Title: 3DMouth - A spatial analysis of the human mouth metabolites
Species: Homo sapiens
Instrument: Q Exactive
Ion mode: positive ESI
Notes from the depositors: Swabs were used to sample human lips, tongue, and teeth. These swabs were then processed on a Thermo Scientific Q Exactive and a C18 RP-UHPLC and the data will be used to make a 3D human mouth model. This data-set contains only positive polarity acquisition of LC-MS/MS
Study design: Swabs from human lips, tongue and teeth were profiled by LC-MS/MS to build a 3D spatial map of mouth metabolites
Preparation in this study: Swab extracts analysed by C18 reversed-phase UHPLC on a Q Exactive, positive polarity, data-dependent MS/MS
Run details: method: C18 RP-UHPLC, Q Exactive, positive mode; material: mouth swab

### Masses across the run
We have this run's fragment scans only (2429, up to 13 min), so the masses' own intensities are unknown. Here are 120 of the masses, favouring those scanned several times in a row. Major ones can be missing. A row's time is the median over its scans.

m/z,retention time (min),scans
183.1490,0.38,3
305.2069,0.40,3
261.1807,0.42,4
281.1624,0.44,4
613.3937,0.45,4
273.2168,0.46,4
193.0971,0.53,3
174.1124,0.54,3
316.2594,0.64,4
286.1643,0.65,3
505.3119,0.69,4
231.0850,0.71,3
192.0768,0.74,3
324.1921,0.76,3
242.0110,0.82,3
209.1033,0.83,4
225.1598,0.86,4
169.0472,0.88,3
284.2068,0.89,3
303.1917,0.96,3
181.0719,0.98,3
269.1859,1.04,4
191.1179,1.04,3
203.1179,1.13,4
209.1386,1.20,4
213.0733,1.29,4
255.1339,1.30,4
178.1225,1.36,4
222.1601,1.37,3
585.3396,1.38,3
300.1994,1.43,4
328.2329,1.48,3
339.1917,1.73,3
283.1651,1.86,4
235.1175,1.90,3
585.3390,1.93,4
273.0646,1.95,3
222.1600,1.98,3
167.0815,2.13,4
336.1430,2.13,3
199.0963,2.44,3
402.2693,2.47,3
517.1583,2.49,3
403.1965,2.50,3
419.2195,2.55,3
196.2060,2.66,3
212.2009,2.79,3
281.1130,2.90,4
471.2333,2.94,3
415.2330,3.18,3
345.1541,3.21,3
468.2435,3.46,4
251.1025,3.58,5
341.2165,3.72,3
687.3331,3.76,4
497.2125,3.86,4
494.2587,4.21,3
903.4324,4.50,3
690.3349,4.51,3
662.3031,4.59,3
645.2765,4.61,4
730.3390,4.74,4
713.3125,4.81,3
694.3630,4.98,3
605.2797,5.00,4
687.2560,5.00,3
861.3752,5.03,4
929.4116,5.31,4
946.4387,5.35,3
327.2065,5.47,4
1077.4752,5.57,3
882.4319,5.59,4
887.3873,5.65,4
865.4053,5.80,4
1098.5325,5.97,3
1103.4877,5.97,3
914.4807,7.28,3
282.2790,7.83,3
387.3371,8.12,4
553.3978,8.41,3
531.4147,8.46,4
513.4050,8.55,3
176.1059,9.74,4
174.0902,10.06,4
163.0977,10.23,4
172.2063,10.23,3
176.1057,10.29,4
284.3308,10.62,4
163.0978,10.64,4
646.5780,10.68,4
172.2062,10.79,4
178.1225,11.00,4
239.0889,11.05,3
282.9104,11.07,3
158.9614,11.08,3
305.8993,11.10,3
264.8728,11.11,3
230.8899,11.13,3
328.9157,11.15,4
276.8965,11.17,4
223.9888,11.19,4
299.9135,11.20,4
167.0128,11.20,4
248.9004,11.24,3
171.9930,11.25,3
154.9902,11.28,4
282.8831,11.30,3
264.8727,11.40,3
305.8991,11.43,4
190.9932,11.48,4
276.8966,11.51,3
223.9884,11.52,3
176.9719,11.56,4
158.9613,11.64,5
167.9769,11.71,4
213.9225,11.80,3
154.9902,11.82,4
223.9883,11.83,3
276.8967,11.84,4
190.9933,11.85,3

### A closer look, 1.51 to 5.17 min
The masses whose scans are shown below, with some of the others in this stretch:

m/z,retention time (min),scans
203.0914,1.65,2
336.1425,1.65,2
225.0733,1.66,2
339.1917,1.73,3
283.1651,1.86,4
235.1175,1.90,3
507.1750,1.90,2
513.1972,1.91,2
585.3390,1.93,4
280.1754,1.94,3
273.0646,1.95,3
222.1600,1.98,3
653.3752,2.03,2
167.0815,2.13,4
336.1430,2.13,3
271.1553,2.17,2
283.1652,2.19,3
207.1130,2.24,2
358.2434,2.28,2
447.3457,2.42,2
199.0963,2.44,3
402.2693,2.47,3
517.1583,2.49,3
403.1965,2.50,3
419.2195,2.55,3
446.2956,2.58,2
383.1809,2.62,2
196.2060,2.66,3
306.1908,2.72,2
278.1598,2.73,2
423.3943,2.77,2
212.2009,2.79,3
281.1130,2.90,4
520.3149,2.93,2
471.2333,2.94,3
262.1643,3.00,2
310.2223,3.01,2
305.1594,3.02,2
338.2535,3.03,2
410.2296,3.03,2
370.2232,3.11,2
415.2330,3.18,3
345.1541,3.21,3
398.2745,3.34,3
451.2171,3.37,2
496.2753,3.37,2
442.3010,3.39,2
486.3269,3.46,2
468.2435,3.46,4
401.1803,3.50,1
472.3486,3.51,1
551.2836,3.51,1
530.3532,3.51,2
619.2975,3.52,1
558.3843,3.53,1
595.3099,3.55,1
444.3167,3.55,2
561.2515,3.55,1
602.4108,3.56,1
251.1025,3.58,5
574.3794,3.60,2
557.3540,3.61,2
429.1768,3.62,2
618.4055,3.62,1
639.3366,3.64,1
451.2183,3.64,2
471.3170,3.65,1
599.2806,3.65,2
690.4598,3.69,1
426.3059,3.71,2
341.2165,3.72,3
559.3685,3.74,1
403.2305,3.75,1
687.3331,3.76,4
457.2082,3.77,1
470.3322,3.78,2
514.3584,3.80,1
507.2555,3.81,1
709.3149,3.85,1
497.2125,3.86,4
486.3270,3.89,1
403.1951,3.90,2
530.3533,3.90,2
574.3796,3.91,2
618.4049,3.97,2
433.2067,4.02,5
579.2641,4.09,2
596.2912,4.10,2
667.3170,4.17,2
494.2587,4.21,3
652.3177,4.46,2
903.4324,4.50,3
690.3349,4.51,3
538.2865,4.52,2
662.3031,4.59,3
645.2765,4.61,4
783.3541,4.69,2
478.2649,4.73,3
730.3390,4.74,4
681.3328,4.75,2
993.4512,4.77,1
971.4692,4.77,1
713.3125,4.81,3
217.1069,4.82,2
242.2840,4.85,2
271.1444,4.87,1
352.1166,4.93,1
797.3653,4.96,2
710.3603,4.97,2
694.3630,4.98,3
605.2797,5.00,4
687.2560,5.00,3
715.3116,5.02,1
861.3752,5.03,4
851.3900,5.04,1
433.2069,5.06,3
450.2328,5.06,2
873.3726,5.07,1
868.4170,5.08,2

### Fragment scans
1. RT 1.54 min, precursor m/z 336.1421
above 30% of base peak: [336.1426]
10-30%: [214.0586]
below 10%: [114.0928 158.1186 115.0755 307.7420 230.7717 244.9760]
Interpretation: Best ion formula, uncertain: C16H19N5NaO2+. A better scan would help confirm this.
Fragment ions: 336.1426 precursor; 214.0586 C9H9N3NaO2+; 158.1186 C8H16NO2+; 115.0755 C6H11O2+; 114.0928 C6H12NO+

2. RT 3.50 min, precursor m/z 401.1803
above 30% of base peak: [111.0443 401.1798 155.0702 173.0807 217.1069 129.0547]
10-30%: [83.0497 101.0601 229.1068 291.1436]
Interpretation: Likely magnesium adduct ion: MgC13H33N2O8S+.

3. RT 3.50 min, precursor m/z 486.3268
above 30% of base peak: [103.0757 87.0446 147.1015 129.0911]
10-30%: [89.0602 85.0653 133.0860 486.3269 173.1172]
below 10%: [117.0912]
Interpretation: Tentatively C=CCOCCOCCOCCOCCOCCOCCOCCOCCOCCOC (C22H44O10, [M+NH4]+). Likely class: Organooxygen compounds.
Structure candidates for C22H44O10 [M+NH4]+, most likely first: C=CCOCCOCCOCCOCCOCCOCCOCCOCCOCCOC 0.61; not listed 0.39
Fragment ions: 486.3269 precursor; 173.1172 C9H17O3+; 147.1015 C7H15O3+; 133.0860 C6H13O3+; 129.0911 C7H13O2+; 117.0912 C6H13O2+; 103.0757 C5H11O2+; 89.0602 C4H9O2+; 87.0446 C4H7O2+; 85.0653 C5H9O+

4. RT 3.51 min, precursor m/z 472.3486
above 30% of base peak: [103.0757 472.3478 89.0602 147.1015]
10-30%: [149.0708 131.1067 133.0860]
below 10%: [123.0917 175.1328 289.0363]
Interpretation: Likely formula C22H46O9 ([M+NH4]+, ion C22H50NO9+). Likely class: Organooxygen compounds.
Structure candidates for C22H46O9 [M+NH4]+, most likely first: CC(C)OCCOCCOCCOCCOCCOCCOCCOCCOC(C)C 0.09; CCC(C)COCCOCCOCCOCCOCCOCCOCCOCCOC 0.09; CCCCCOCCOCCOCCOCCOCCOCCOCCOCCOC 0.07; not listed 0.75
Fragment ions: 472.3478 precursor; 175.1328 C9H19O3+; 147.1015 C7H15O3+; 133.0860 C6H13O3+; 131.1067 C7H15O2+; 103.0757 C5H11O2+; 89.0602 C4H9O2+

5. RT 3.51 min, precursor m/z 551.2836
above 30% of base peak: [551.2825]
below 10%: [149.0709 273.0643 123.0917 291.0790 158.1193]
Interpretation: Ion formula C24H48KO11+; adduct and structure open. This ion alone may not settle the call.

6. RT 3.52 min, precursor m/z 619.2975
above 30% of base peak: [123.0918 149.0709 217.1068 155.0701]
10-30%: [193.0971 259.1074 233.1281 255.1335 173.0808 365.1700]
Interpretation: Best ion formula, uncertain: C24H54NaO12P2+. This ion alone may not settle the call.
Fragment ions: 365.1700 C14H31NaO7P+

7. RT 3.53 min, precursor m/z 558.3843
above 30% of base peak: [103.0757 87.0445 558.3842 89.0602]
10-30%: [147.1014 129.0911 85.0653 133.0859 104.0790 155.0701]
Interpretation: Likely formula C26H52O11 ([M+NH4]+, ion C26H56NO11+). A better scan would help confirm this.
Structure candidates, most likely first: COCCOCCOCCOCCOCCOCCOCCOCCOCCCCC(=O)OC(C)(C)C as [M+NH4]+ (in silico) 0.06; CCCNCCOCCOCCOCCOCCOCCOCCOCCOCCOCCOCCOC as [M+H]+ 0.05; not listed 0.89
Fragment ions: 558.3842 precursor; 147.1014 C7H15O3+; 133.0859 C6H13O3+; 129.0911 C7H13O2+; 103.0757 C5H11O2+; 89.0602 C4H9O2+; 87.0445 C4H7O2+; 85.0653 C5H9O+

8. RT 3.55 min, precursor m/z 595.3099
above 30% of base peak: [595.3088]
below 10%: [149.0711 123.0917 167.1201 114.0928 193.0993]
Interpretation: Ion formula C26H52KO12+; adduct and structure open. This ion alone may not settle the call.

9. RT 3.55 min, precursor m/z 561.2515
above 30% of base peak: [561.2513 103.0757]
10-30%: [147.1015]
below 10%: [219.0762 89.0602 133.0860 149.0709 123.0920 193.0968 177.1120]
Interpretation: Likely formula C24H42O13 ([M+Na]+, ion C24H42NaO13+). Likely class: Carboxylic acids and derivatives. This ion alone may not settle the call.
Fragment ions: 561.2513 precursor; 177.1120 C8H17O4+; 147.1015 C7H15O3+; 133.0860 C6H13O3+; 103.0757 C5H11O2+; 89.0602 C4H9O2+

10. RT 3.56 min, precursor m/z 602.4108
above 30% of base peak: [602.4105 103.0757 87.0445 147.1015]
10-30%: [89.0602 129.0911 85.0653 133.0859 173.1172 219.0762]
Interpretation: Best ion formula, uncertain: C28H60NO12+.
Structure candidates for C28H56O12 [M+NH4]+, most likely first: C=CCOCCOCCOCCOCCOCCOCCOCCOCCOCCOCCOCCOC(C)C 0.11; not listed 0.89
Fragment ions: 602.4105 precursor; 173.1172 C9H17O3+; 147.1015 C7H15O3+; 133.0859 C6H13O3+; 129.0911 C7H13O2+; 103.0757 C5H11O2+; 89.0602 C4H9O2+; 87.0445 C4H7O2+; 85.0653 C5H9O+

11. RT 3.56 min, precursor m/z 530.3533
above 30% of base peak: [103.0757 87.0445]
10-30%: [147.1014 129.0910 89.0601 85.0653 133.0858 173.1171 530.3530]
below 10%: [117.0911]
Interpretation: Tentatively C=CCOCCOCCOCCOCCOCCOCCOCCOCCOCCOCCOC (C24H48O11, [M+NH4]+).
Structure candidates for C24H48O11 [M+NH4]+, most likely first: C=CCOCCOCCOCCOCCOCCOCCOCCOCCOCCOCCOC 0.52; C=COCCCOCCOCCOCCOCCOCCOCCOCCOCCOCCOC 0.03; not listed 0.45
Fragment ions: 530.3530 precursor; 173.1171 C9H17O3+; 147.1014 C7H15O3+; 133.0858 C6H13O3+; 129.0910 C7H13O2+; 117.0911 C6H13O2+; 103.0757 C5H11O2+; 89.0601 C4H9O2+; 87.0445 C4H7O2+; 85.0653 C5H9O+

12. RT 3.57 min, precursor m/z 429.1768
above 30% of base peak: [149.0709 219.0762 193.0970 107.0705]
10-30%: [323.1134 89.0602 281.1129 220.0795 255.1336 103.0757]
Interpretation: Best ion formula, uncertain: C21H25N4O6+.
Structure candidates for C21H24N4O6 [M+H]+, most likely first: Cc1ccc(NC(=O)Nc2ccc(C)c(NC(=O)OCCOCCO)c2)cc1N=C=O (in silico) 0.14; not listed 0.86
Fragment ions: 323.1134 C17H15N4O3+; 281.1129 C13H17N2O5+; 219.0762 C11H11N2O3+; 193.0970 C10H13N2O2+; 149.0709 C8H9N2O+; 107.0705 C4H11O3+; 103.0757 C5H11O2+

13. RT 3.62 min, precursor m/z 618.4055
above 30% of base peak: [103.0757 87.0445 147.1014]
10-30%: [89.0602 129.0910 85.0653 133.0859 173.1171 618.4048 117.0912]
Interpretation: Tentatively C=CCOCCOCCOCCOCCOCCOCCOCCOCCOCCOCCOCCOCCOC (C28H56O13, [M+NH4]+). Likely class: Organooxygen compounds.
Structure candidates for C28H56O13 [M+NH4]+, most likely first: C=CCOCCOCCOCCOCCOCCOCCOCCOCCOCCOCCOCCOCCOC 0.58; COCCOCCOCCOCCOCCOCCOCCOCCOCCOCCOCCOC1CCCCO1 0.05; C=COCCCOCCOCCOCCOCCOCCOCCOCCOCCOCCOCCOCCOC 0.03; not listed 0.34
Fragment ions: 618.4048 precursor; 173.1171 C9H17O3+; 147.1014 C7H15O3+; 133.0859 C6H13O3+; 129.0910 C7H13O2+; 117.0912 C6H13O2+; 103.0757 C5H11O2+; 89.0602 C4H9O2+; 87.0445 C4H7O2+; 85.0653 C5H9O+

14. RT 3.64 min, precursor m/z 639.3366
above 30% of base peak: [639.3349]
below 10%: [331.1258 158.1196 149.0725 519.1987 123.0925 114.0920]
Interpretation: Appears at about the same time as scan 13, and the two masses fit one molecule, C28H56O13, as [M+NH4]+ there and [M+K]+ here. That would make the ion C28H56KO13+.

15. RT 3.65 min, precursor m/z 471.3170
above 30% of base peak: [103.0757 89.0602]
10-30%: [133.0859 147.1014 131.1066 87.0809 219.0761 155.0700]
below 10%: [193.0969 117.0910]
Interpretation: Best ion formula, uncertain: C22H47O10+. This ion alone may not settle the call.
Fragment ions: 147.1014 C7H15O3+; 133.0859 C6H13O3+; 131.1066 C7H15O2+; 117.0910 C6H13O2+; 103.0757 C5H11O2+; 89.0602 C4H9O2+; 87.0809 C5H11O+

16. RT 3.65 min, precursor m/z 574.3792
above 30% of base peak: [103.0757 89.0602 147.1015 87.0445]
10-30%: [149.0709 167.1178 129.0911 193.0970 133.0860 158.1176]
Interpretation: Best ion formula, uncertain: C26H56NO12+. A better scan would help confirm this.
Structure candidates for C26H52O12 [M+NH4]+, most likely first: C=CCOCCOCCOCCOCCOCCOCCOCCOCCOCCOCCOCCOC 0.06; COCCOCCOCCOCCOCCOCCOCCOCCOCCOCCOC1CCCCO1 0.04; not listed 0.90
Fragment ions: 158.1176 C8H16NO2+; 147.1015 C7H15O3+; 133.0860 C6H13O3+; 129.0911 C7H13O2+; 103.0757 C5H11O2+; 89.0602 C4H9O2+; 87.0445 C4H7O2+

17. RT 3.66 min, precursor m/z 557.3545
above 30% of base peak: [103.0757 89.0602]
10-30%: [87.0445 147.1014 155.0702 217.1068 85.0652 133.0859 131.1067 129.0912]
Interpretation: Tentatively C=CCOCCOCCOCCOCCOCCOCCOCCOCCOCCOCCOCCOC (C26H52O12, [M+H]+).
Structure candidates for C26H52O12 [M+H]+, most likely first: C=CCOCCOCCOCCOCCOCCOCCOCCOCCOCCOCCOCCOC 0.57; COCCOCCOCCOCCOCCOCCOCCOCCOCCOCCOC1CCCCO1 0.06; C=COCCCOCCOCCOCCOCCOCCOCCOCCOCCOCCOCCOC 0.03; not listed 0.34
Fragment ions: 217.1068 C10H17O5+; 147.1014 C7H15O3+; 133.0859 C6H13O3+; 131.1067 C7H15O2+; 129.0912 C7H13O2+; 103.0757 C5H11O2+; 89.0602 C4H9O2+; 87.0445 C4H7O2+; 85.0652 C5H9O+

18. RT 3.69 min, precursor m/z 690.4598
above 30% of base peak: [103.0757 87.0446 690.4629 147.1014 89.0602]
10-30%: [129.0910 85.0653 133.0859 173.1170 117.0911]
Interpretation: Best ion formula, uncertain: C32H68NO14+.
Fragment ions: 690.4629 precursor; 173.1170 C9H17O3+; 147.1014 C7H15O3+; 133.0859 C6H13O3+; 129.0910 C7H13O2+; 117.0911 C6H13O2+; 103.0757 C5H11O2+; 89.0602 C4H9O2+; 87.0446 C4H7O2+; 85.0653 C5H9O+

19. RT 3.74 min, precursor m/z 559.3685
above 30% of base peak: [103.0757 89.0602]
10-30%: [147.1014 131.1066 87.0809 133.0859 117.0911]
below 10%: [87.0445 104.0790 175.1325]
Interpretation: Best ion formula, uncertain: C26H55O12+.
Structure candidates for C26H54O12 [M+H]+, most likely first: COCCOCCOCCOCCOCCOCCOCCOCCOCCOCCOCCOC(C)C 0.24; CCCOCCOCCOCCOCCOCCOCCOCCOCCOCCOCCOCCOC 0.16; not listed 0.60
Fragment ions: 175.1325 C9H19O3+; 147.1014 C7H15O3+; 133.0859 C6H13O3+; 131.1066 C7H15O2+; 117.0911 C6H13O2+; 103.0757 C5H11O2+; 89.0602 C4H9O2+; 87.0809 C5H11O+; 87.0445 C4H7O2+

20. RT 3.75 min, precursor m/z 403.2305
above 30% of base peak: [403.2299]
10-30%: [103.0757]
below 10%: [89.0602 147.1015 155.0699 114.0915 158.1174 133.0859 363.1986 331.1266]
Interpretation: Best ion formula, uncertain: C18H36NaO8+.
Fragment ions: 403.2299 precursor; 147.1015 C7H15O3+; 133.0859 C6H13O3+; 103.0757 C5H11O2+; 89.0602 C4H9O2+

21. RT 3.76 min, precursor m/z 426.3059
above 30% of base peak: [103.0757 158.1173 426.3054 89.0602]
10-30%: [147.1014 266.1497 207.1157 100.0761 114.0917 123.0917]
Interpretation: Best ion formula, uncertain: C20H44NO8+.
Fragment ions: 426.3054 precursor; 207.1157 C16H15+; 158.1173 C8H16NO2+; 147.1014 C7H15O3+; 114.0917 C6H12NO+; 103.0757 C5H11O2+; 100.0761 C5H10NO+; 89.0602 C4H9O2+

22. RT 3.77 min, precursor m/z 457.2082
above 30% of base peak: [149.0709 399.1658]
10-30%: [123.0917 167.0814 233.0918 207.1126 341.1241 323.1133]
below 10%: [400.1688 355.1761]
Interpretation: Best ion formula, uncertain: C20H34NaO10+. This ion alone may not settle the call. Some main peaks are unassigned, so the spectrum may be mixed.

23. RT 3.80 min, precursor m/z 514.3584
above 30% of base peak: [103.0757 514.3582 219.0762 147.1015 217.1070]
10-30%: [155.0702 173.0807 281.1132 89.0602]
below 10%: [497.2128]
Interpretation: Best ion formula, uncertain: C24H52NO10+. This ion alone may not settle the call.
Fragment ions: 514.3582 precursor; 217.1070 C10H17O5+; 173.0807 C8H13O4+; 147.1015 C7H15O3+; 103.0757 C5H11O2+; 89.0602 C4H9O2+

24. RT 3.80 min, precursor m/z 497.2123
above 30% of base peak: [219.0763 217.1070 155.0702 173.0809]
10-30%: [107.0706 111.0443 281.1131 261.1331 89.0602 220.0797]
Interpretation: Likely magnesium adduct ion: MgC17H37N4O9S+.

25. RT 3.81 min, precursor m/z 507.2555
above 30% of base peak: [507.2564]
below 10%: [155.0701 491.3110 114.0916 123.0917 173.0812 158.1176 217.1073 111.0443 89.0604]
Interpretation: Likely formula C22H44O10 ([M+K]+, ion C22H44KO10+). This ion alone may not settle the call.
Fragment ions: 507.2564 precursor; 217.1073 C10H17O5+; 173.0812 C8H13O4+; 111.0443 C6H7O2+; 89.0604 C4H9O2+

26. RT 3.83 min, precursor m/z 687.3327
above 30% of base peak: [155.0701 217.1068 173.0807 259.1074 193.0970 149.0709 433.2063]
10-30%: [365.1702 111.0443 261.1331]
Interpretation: Best ion formula, uncertain: C32H51N2O14+.
Fragment ions: 365.1702 C18H25N2O6+; 261.1331 C12H21O6+; 259.1074 C14H15N2O3+; 217.1068 C10H17O5+; 193.0970 C10H13N2O2+; 173.0807 C8H13O4+; 149.0709 C8H9N2O+; 111.0443 C6H7O2+

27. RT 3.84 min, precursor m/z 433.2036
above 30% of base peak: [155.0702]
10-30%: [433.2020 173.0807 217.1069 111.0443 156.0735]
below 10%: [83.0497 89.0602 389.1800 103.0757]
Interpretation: Tentatively 1,4,7,14,17,20-hexaoxacyclohexacosane-8,13,21,26-tetrone, O=C1CCCCC(=O)OCCOCCOC(=O)CCCCC(=O)OCCOCCO1 (C20H32O10, [M+H]+).
Structure candidates for C20H32O10 [M+H]+, most likely first: 1,4,7,14,17,20-hexaoxacyclohexacosane-8,13,21,26-tetrone, O=C1CCCCC(=O)OCCOCCOC(=O)CCCCC(=O)OCCOCCO1 0.65; not listed 0.35
Fragment ions: 389.1800 C18H29O9+; 217.1069 C10H17O5+; 173.0807 C8H13O4+; 111.0443 C6H7O2+; 103.0757 C5H11O2+; 89.0602 C4H9O2+; 83.0497 C5H7O+

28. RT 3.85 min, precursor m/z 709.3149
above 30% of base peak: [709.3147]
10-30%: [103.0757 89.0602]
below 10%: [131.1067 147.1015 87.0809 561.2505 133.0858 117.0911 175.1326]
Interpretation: Best ion formula, uncertain: C32H50N2NaO14+. This ion alone may not settle the call.
Fragment ions: 709.3147 precursor; 175.1326 C9H19O3+; 147.1015 C7H15O3+; 133.0858 C6H13O3+; 131.1067 C7H15O2+; 117.0911 C6H13O2+; 103.0757 C5H11O2+; 89.0602 C4H9O2+; 87.0809 C5H11O+

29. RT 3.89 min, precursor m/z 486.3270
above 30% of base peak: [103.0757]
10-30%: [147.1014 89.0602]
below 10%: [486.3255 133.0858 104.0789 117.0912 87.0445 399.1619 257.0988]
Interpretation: Comes out with scan 25, and the two masses fit one molecule, C22H44O10, as [M+K]+ there and [M+NH4]+ here. Tentatively C=CCOCCOCCOCCOCCOCCOCCOCCOCCOCCOC (C22H44O10, [M+NH4]+). Likely class: Organooxygen compounds.
Structure candidates for C22H44O10 [M+NH4]+, most likely first: C=CCOCCOCCOCCOCCOCCOCCOCCOCCOCCOC 0.59; not listed 0.41
Fragment ions: 486.3255 precursor; 147.1014 C7H15O3+; 133.0858 C6H13O3+; 117.0912 C6H13O2+; 103.0757 C5H11O2+; 89.0602 C4H9O2+; 87.0445 C4H7O2+

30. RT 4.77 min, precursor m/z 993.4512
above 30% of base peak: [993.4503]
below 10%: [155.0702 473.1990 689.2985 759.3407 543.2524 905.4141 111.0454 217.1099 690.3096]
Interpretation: Likely formula C44H74O23 ([M+Na]+, ion C44H74NaO23+). This ion alone may not settle the call.
Fragment ions: 993.4503 precursor; 217.1099 C10H17O5+; 111.0454 C6H7O2+

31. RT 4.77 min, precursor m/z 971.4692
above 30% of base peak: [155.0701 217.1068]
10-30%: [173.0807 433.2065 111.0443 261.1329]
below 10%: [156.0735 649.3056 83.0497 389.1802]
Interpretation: Appears at about the same time as scan 30, and together they fit one molecule, C44H74O23, as [M+Na]+ there and [M+H]+ here. That would make the ion C44H75O23+.
Fragment ions: 649.3056 C30H49O15+; 261.1329 C12H21O6+; 217.1068 C10H17O5+; 173.0807 C8H13O4+; 111.0443 C6H7O2+; 83.0497 C5H7O+

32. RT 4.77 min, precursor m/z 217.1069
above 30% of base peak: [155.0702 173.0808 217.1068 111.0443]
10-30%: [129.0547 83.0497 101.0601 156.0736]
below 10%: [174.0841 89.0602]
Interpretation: Tentatively Lactone G (AA-DEG), O=C1CCCCC(=O)OCCOCCO1 (C10H16O5, [M+H]+).
Structure candidates for C10H16O5 [M+H]+, most likely first: Lactone G (AA-DEG), O=C1CCCCC(=O)OCCOCCO1 0.63; not listed 0.37
Fragment ions: 217.1068 precursor; 173.0808 C8H13O4+; 129.0547 C6H9O3+; 111.0443 C6H7O2+; 101.0601 C5H9O2+; 89.0602 C4H9O2+; 83.0497 C5H7O+

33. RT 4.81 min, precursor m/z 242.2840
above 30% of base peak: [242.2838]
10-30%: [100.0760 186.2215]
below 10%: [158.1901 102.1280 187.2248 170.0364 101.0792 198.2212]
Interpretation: Best ion formula, uncertain: C16H36N+.

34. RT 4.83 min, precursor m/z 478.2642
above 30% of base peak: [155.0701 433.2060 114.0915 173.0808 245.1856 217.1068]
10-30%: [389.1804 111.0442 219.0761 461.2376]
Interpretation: Best ion formula, uncertain: C22H40NO10+. A better scan would help confirm this.
Fragment ions: 461.2376 C22H37O10+; 433.2060 C20H33O10+; 389.1804 C18H29O9+; 217.1068 C10H17O5+; 173.0808 C8H13O4+; 111.0442 C6H7O2+

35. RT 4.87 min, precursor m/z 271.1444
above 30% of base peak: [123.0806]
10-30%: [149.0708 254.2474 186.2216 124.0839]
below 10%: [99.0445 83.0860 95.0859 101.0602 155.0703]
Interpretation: Likely formula C16H18N2O2 ([M+H]+, ion C16H19N2O2+).
Fragment ions: 149.0708 C8H9N2O+; 123.0806 C8H11O+; 99.0445 C5H7O2+; 95.0859 C7H11+; 83.0860 C6H11+

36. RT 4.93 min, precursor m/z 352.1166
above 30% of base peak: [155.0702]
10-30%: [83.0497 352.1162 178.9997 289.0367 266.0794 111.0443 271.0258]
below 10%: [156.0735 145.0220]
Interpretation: Best ion formula, uncertain: C18H19NNaO5+.
Fragment ions: 352.1162 precursor; 111.0443 C6H7O2+; 83.0497 C5H7O+

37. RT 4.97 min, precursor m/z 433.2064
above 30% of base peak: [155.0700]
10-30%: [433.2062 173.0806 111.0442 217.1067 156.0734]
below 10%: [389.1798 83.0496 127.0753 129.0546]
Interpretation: Tentatively 1,4,7,14,17,20-hexaoxacyclohexacosane-8,13,21,26-tetrone, O=C1CCCCC(=O)OCCOCCOC(=O)CCCCC(=O)OCCOCCO1 (C20H32O10, [M+H]+).
Structure candidates for C20H32O10 [M+H]+, most likely first: 1,4,7,14,17,20-hexaoxacyclohexacosane-8,13,21,26-tetrone, O=C1CCCCC(=O)OCCOCCOC(=O)CCCCC(=O)OCCOCCO1 0.67; not listed 0.33
Fragment ions: 433.2062 precursor; 389.1798 C18H29O9+; 217.1067 C10H17O5+; 173.0806 C8H13O4+; 127.0753 C7H11O2+; 111.0442 C6H7O2+; 83.0496 C5H7O+

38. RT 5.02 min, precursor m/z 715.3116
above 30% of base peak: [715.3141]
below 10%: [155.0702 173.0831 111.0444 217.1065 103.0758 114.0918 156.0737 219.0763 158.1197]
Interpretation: Likely formula C32H52O16 ([M+Na]+, ion C32H52NaO16+). Likely class: Carboxylic acids and derivatives. This ion alone may not settle the call.
Fragment ions: 715.3141 precursor; 173.0831 C8H13O4+; 111.0444 C6H7O2+; 103.0758 C5H11O2+

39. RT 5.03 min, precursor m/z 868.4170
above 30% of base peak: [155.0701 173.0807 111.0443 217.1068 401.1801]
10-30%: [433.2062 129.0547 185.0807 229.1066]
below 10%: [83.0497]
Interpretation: Best ion formula, uncertain: C39H66NO20+.
Fragment ions: 229.1066 C11H17O5+; 217.1068 C10H17O5+; 185.0807 C9H13O4+; 173.0807 C8H13O4+; 129.0547 C6H9O3+; 111.0443 C6H7O2+; 83.0497 C5H7O+

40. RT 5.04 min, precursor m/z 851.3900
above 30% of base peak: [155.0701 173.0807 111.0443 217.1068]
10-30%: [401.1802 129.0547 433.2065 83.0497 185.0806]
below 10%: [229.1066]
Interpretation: Best ion formula, uncertain: C39H63O20+.
Fragment ions: 229.1066 C11H17O5+; 217.1068 C10H17O5+; 185.0806 C9H13O4+; 173.0807 C8H13O4+; 129.0547 C6H9O3+; 111.0443 C6H7O2+; 83.0497 C5H7O+

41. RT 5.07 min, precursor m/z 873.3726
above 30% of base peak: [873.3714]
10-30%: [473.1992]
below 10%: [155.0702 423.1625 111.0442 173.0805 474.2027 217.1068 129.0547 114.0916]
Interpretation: Best ion formula, uncertain: C39H62NaO20+. This ion alone may not settle the call.
Fragment ions: 873.3714 precursor; 129.0547 C6H9O3+; 111.0442 C6H7O2+

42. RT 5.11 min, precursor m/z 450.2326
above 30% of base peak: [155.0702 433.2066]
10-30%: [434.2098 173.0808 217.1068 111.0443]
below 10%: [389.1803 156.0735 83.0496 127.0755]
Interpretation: Likely 1,4,7,14,17,20-hexaoxacyclohexacosane-8,13,21,26-tetrone, O=C1CCCCC(=O)OCCOCCOC(=O)CCCCC(=O)OCCOCCO1 (C20H32O10, [M+NH4]+). Likely class: Carboxylic acids and derivatives.
Structure candidates for C20H32O10 [M+NH4]+, most likely first: 1,4,7,14,17,20-hexaoxacyclohexacosane-8,13,21,26-tetrone, O=C1CCCCC(=O)OCCOCCOC(=O)CCCCC(=O)OCCOCCO1 0.74; not listed 0.26
Fragment ions: 433.2066 C20H33O10+; 389.1803 C18H29O9+; 217.1068 C10H17O5+; 173.0808 C8H13O4+; 111.0443 C6H7O2+; 83.0496 C5H7O+

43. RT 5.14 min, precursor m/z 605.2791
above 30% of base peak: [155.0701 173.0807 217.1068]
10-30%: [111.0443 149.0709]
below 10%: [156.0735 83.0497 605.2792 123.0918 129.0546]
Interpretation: Best ion formula, uncertain: C28H45O14+. A better scan would help confirm this.
Fragment ions: 605.2792 precursor; 217.1068 C10H17O5+; 173.0807 C8H13O4+; 129.0546 C6H9O3+; 111.0443 C6H7O2+; 83.0497 C5H7O+

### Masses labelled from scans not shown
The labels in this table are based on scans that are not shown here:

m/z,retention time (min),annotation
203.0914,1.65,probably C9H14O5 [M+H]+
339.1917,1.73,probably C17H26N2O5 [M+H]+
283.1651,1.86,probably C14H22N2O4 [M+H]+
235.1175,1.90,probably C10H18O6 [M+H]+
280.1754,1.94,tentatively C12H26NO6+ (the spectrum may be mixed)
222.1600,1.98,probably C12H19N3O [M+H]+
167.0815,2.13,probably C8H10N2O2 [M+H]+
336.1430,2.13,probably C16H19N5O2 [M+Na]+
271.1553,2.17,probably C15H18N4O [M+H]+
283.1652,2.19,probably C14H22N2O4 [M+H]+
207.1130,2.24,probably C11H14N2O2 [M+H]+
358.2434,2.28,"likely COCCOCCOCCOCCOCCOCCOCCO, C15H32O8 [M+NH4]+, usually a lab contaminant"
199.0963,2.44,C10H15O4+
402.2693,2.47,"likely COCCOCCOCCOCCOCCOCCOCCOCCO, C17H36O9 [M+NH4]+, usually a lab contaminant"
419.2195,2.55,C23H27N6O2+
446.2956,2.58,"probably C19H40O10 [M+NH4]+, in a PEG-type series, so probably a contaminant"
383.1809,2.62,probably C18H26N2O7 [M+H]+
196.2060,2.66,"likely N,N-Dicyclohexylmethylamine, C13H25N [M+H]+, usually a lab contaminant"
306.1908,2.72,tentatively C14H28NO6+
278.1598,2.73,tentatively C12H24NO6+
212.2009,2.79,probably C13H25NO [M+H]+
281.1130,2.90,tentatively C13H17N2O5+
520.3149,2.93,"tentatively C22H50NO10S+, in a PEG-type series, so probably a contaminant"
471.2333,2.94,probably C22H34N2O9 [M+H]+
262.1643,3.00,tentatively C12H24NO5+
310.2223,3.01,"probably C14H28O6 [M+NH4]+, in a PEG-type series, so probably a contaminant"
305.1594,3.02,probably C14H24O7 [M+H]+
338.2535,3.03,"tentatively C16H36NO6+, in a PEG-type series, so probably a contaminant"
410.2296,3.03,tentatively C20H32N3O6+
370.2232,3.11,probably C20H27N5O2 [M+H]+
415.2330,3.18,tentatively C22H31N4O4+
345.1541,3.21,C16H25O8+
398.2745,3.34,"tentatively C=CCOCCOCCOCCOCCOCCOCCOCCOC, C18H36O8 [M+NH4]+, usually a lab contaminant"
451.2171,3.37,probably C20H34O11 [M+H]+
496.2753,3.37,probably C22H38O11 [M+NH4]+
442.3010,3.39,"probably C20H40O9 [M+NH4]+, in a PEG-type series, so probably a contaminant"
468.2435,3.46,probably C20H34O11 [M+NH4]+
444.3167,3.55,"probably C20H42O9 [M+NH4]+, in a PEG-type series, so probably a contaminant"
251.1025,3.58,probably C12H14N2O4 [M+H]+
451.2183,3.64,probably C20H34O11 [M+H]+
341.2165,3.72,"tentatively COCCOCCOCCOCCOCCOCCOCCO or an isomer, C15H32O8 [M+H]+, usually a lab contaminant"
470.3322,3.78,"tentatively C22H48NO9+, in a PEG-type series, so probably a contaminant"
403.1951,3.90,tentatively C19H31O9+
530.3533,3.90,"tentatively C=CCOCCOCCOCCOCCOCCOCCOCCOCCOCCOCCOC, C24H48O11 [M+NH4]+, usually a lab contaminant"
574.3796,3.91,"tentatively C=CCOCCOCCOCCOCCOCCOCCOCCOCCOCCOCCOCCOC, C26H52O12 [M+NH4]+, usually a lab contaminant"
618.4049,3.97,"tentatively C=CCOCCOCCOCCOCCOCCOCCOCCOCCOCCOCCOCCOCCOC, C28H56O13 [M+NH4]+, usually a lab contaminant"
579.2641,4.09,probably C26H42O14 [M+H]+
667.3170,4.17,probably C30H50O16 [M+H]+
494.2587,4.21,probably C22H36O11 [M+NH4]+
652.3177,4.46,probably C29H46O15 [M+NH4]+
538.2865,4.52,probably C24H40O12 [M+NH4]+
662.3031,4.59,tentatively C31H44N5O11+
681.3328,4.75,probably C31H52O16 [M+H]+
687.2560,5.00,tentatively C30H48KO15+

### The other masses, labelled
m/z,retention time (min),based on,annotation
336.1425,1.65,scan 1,tentatively C16H19N5NaO2+
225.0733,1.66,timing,probably [M+Na]+ of the molecule that gives 203.0914 (C9H14O5)
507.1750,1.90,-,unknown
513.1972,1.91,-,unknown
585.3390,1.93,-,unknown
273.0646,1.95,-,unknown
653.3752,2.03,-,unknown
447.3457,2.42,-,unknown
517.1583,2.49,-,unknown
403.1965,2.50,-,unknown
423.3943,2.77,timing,probably [2M+H]+ of the molecule that gives 212.2009 (C13H25NO)
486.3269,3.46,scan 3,"tentatively C=CCOCCOCCOCCOCCOCCOCCOCCOCCOCCOC, C22H44O10 [M+NH4]+, usually a lab contaminant"
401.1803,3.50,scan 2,probably a magnesium adduct ion
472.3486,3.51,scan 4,probably C22H46O9 [M+NH4]+
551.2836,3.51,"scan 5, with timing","probably [M+K]+ of the molecule that gives 530.3532 (tentatively C=CCOCCOCCOCCOCCOCCOCCOCCOCCOCCOCCOC), usually a lab contaminant"
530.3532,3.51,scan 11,"tentatively C=CCOCCOCCOCCOCCOCCOCCOCCOCCOCCOCCOC, C24H48O11 [M+NH4]+, usually a lab contaminant"
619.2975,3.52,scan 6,tentatively C24H54NaO12P2+
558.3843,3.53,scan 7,"probably C26H52O11 [M+NH4]+, in a PEG-type series, so probably a contaminant"
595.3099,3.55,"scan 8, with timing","probably [M+K]+ of the molecule that gives 557.3540 (tentatively C=CCOCCOCCOCCOCCOCCOCCOCCOCCOCCOCCOCCOC), usually a lab contaminant"
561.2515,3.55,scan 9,probably C24H42O13 [M+Na]+
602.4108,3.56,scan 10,"tentatively C28H60NO12+, in a PEG-type series, so probably a contaminant"
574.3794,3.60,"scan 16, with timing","probably [M+NH4]+ of the molecule that gives 557.3540 (tentatively C=CCOCCOCCOCCOCCOCCOCCOCCOCCOCCOCCOCCOC), usually a lab contaminant"
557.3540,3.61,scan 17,"tentatively C=CCOCCOCCOCCOCCOCCOCCOCCOCCOCCOCCOCCOC, C26H52O12 [M+H]+, usually a lab contaminant"
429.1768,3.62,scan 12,tentatively C21H25N4O6+
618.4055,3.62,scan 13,"tentatively C=CCOCCOCCOCCOCCOCCOCCOCCOCCOCCOCCOCCOCCOC, C28H56O13 [M+NH4]+, usually a lab contaminant"
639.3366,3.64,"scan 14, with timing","probably [M+K]+ of the molecule that gives 618.4055 (tentatively C=CCOCCOCCOCCOCCOCCOCCOCCOCCOCCOCCOCCOCCOC), usually a lab contaminant"
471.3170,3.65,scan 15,tentatively C22H47O10+
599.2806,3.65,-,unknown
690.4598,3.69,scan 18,"tentatively C32H68NO14+, in a PEG-type series, so probably a contaminant"
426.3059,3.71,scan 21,"tentatively C20H44NO8+, in a PEG-type series, so probably a contaminant"
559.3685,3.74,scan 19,tentatively C26H55O12+
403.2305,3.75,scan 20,tentatively C18H36NaO8+
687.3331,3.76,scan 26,tentatively C32H51N2O14+
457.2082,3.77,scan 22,tentatively C20H34NaO10+ (the spectrum may be mixed)
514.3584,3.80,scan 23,"tentatively C24H52NO10+, in a PEG-type series, so probably a contaminant"
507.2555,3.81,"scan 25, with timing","probably [M+K]+ of the molecule that gives 486.3270 (tentatively C=CCOCCOCCOCCOCCOCCOCCOCCOCCOCCOC), usually a lab contaminant"
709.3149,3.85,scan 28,tentatively C32H50N2NaO14+
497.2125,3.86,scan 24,probably a magnesium adduct ion
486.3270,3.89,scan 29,"tentatively C=CCOCCOCCOCCOCCOCCOCCOCCOCCOCCOC, C22H44O10 [M+NH4]+, usually a lab contaminant"
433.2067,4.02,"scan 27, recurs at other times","tentatively 1,4,7,14,17,20-hexaoxacyclohexacosane-8,13,21,26-tetrone, C20H32O10 [M+H]+, usually a lab contaminant (perhaps background, or a peak's tail)"
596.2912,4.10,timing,probably [M+NH4]+ of the molecule that gives 579.2641 (C26H42O14)
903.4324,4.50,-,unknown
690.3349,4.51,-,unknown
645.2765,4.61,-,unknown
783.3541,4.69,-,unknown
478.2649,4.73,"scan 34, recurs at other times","tentatively C22H40NO10+ (perhaps background, or a peak's tail)"
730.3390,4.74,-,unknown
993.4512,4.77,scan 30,probably C44H74O23 [M+Na]+
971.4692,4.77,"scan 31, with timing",probably [M+H]+ of the molecule that gives 993.4512 (C44H74O23)
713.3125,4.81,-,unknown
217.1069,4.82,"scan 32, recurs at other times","tentatively Lactone G (AA-DEG), C10H16O5 [M+H]+, usually a lab contaminant (perhaps background, or a peak's tail)"
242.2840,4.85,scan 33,tentatively C16H36N+
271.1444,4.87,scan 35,probably C16H18N2O2 [M+H]+
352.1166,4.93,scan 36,tentatively C18H19NNaO5+
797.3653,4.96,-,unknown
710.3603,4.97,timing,probably [M+NH4]+ of the molecule that gives 715.3116 (C32H52O16)
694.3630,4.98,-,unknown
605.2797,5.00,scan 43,tentatively C28H45O14+
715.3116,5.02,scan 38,probably C32H52O16 [M+Na]+
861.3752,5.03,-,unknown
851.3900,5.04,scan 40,tentatively C39H63O20+
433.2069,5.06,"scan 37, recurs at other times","tentatively 1,4,7,14,17,20-hexaoxacyclohexacosane-8,13,21,26-tetrone, C20H32O10 [M+H]+, usually a lab contaminant (perhaps background, or a peak's tail)"
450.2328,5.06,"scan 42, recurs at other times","likely 1,4,7,14,17,20-hexaoxacyclohexacosane-8,13,21,26-tetrone, C20H32O10 [M+NH4]+, usually a lab contaminant (perhaps background, or a peak's tail)"
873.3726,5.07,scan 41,tentatively C39H62NaO20+
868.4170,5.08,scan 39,tentatively C39H66NO20+

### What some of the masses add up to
- At 1.65 min, 2 masses probably come from one molecule, C9H14O5: 203.0914 [M+H]+ and 225.0733 [M+Na]+.
- At 2.79 min, 2 masses probably come from one molecule, C13H25NO: 212.2009 [M+H]+ and 423.3943 [2M+H]+.
- At 3.51 min, 2 masses probably come from one molecule, tentatively C=CCOCCOCCOCCOCCOCCOCCOCCOCCOCCOCCOC (C24H48O11), usually a lab contaminant: 530.3532 [M+NH4]+ and 551.2836 [M+K]+.
- At 3.61 min, 3 masses probably come from one molecule, tentatively C=CCOCCOCCOCCOCCOCCOCCOCCOCCOCCOCCOCCOC (C26H52O12), usually a lab contaminant: 557.3540 [M+H]+, 574.3794 [M+NH4]+ and 595.3099 [M+K]+.
- At 3.62 min, 2 masses probably come from one molecule, tentatively C=CCOCCOCCOCCOCCOCCOCCOCCOCCOCCOCCOCCOCCOC (C28H56O13), usually a lab contaminant: 618.4055 [M+NH4]+ and 639.3366 [M+K]+.
- At 3.89 min, 2 masses probably come from one molecule, tentatively C=CCOCCOCCOCCOCCOCCOCCOCCOCCOCCOC (C22H44O10), usually a lab contaminant: 486.3270 [M+NH4]+ and 507.2555 [M+K]+.
- At 4.09 min, 2 masses probably come from one molecule, C26H42O14: 579.2641 [M+H]+ and 596.2912 [M+NH4]+.
- At 4.77 min, 2 masses probably come from one molecule, C44H74O23: 993.4512 [M+Na]+ and 971.4692 [M+H]+.
- At 5.02 min, 2 masses probably come from one molecule, C32H52O16: 715.3116 [M+Na]+ and 710.3603 [M+NH4]+.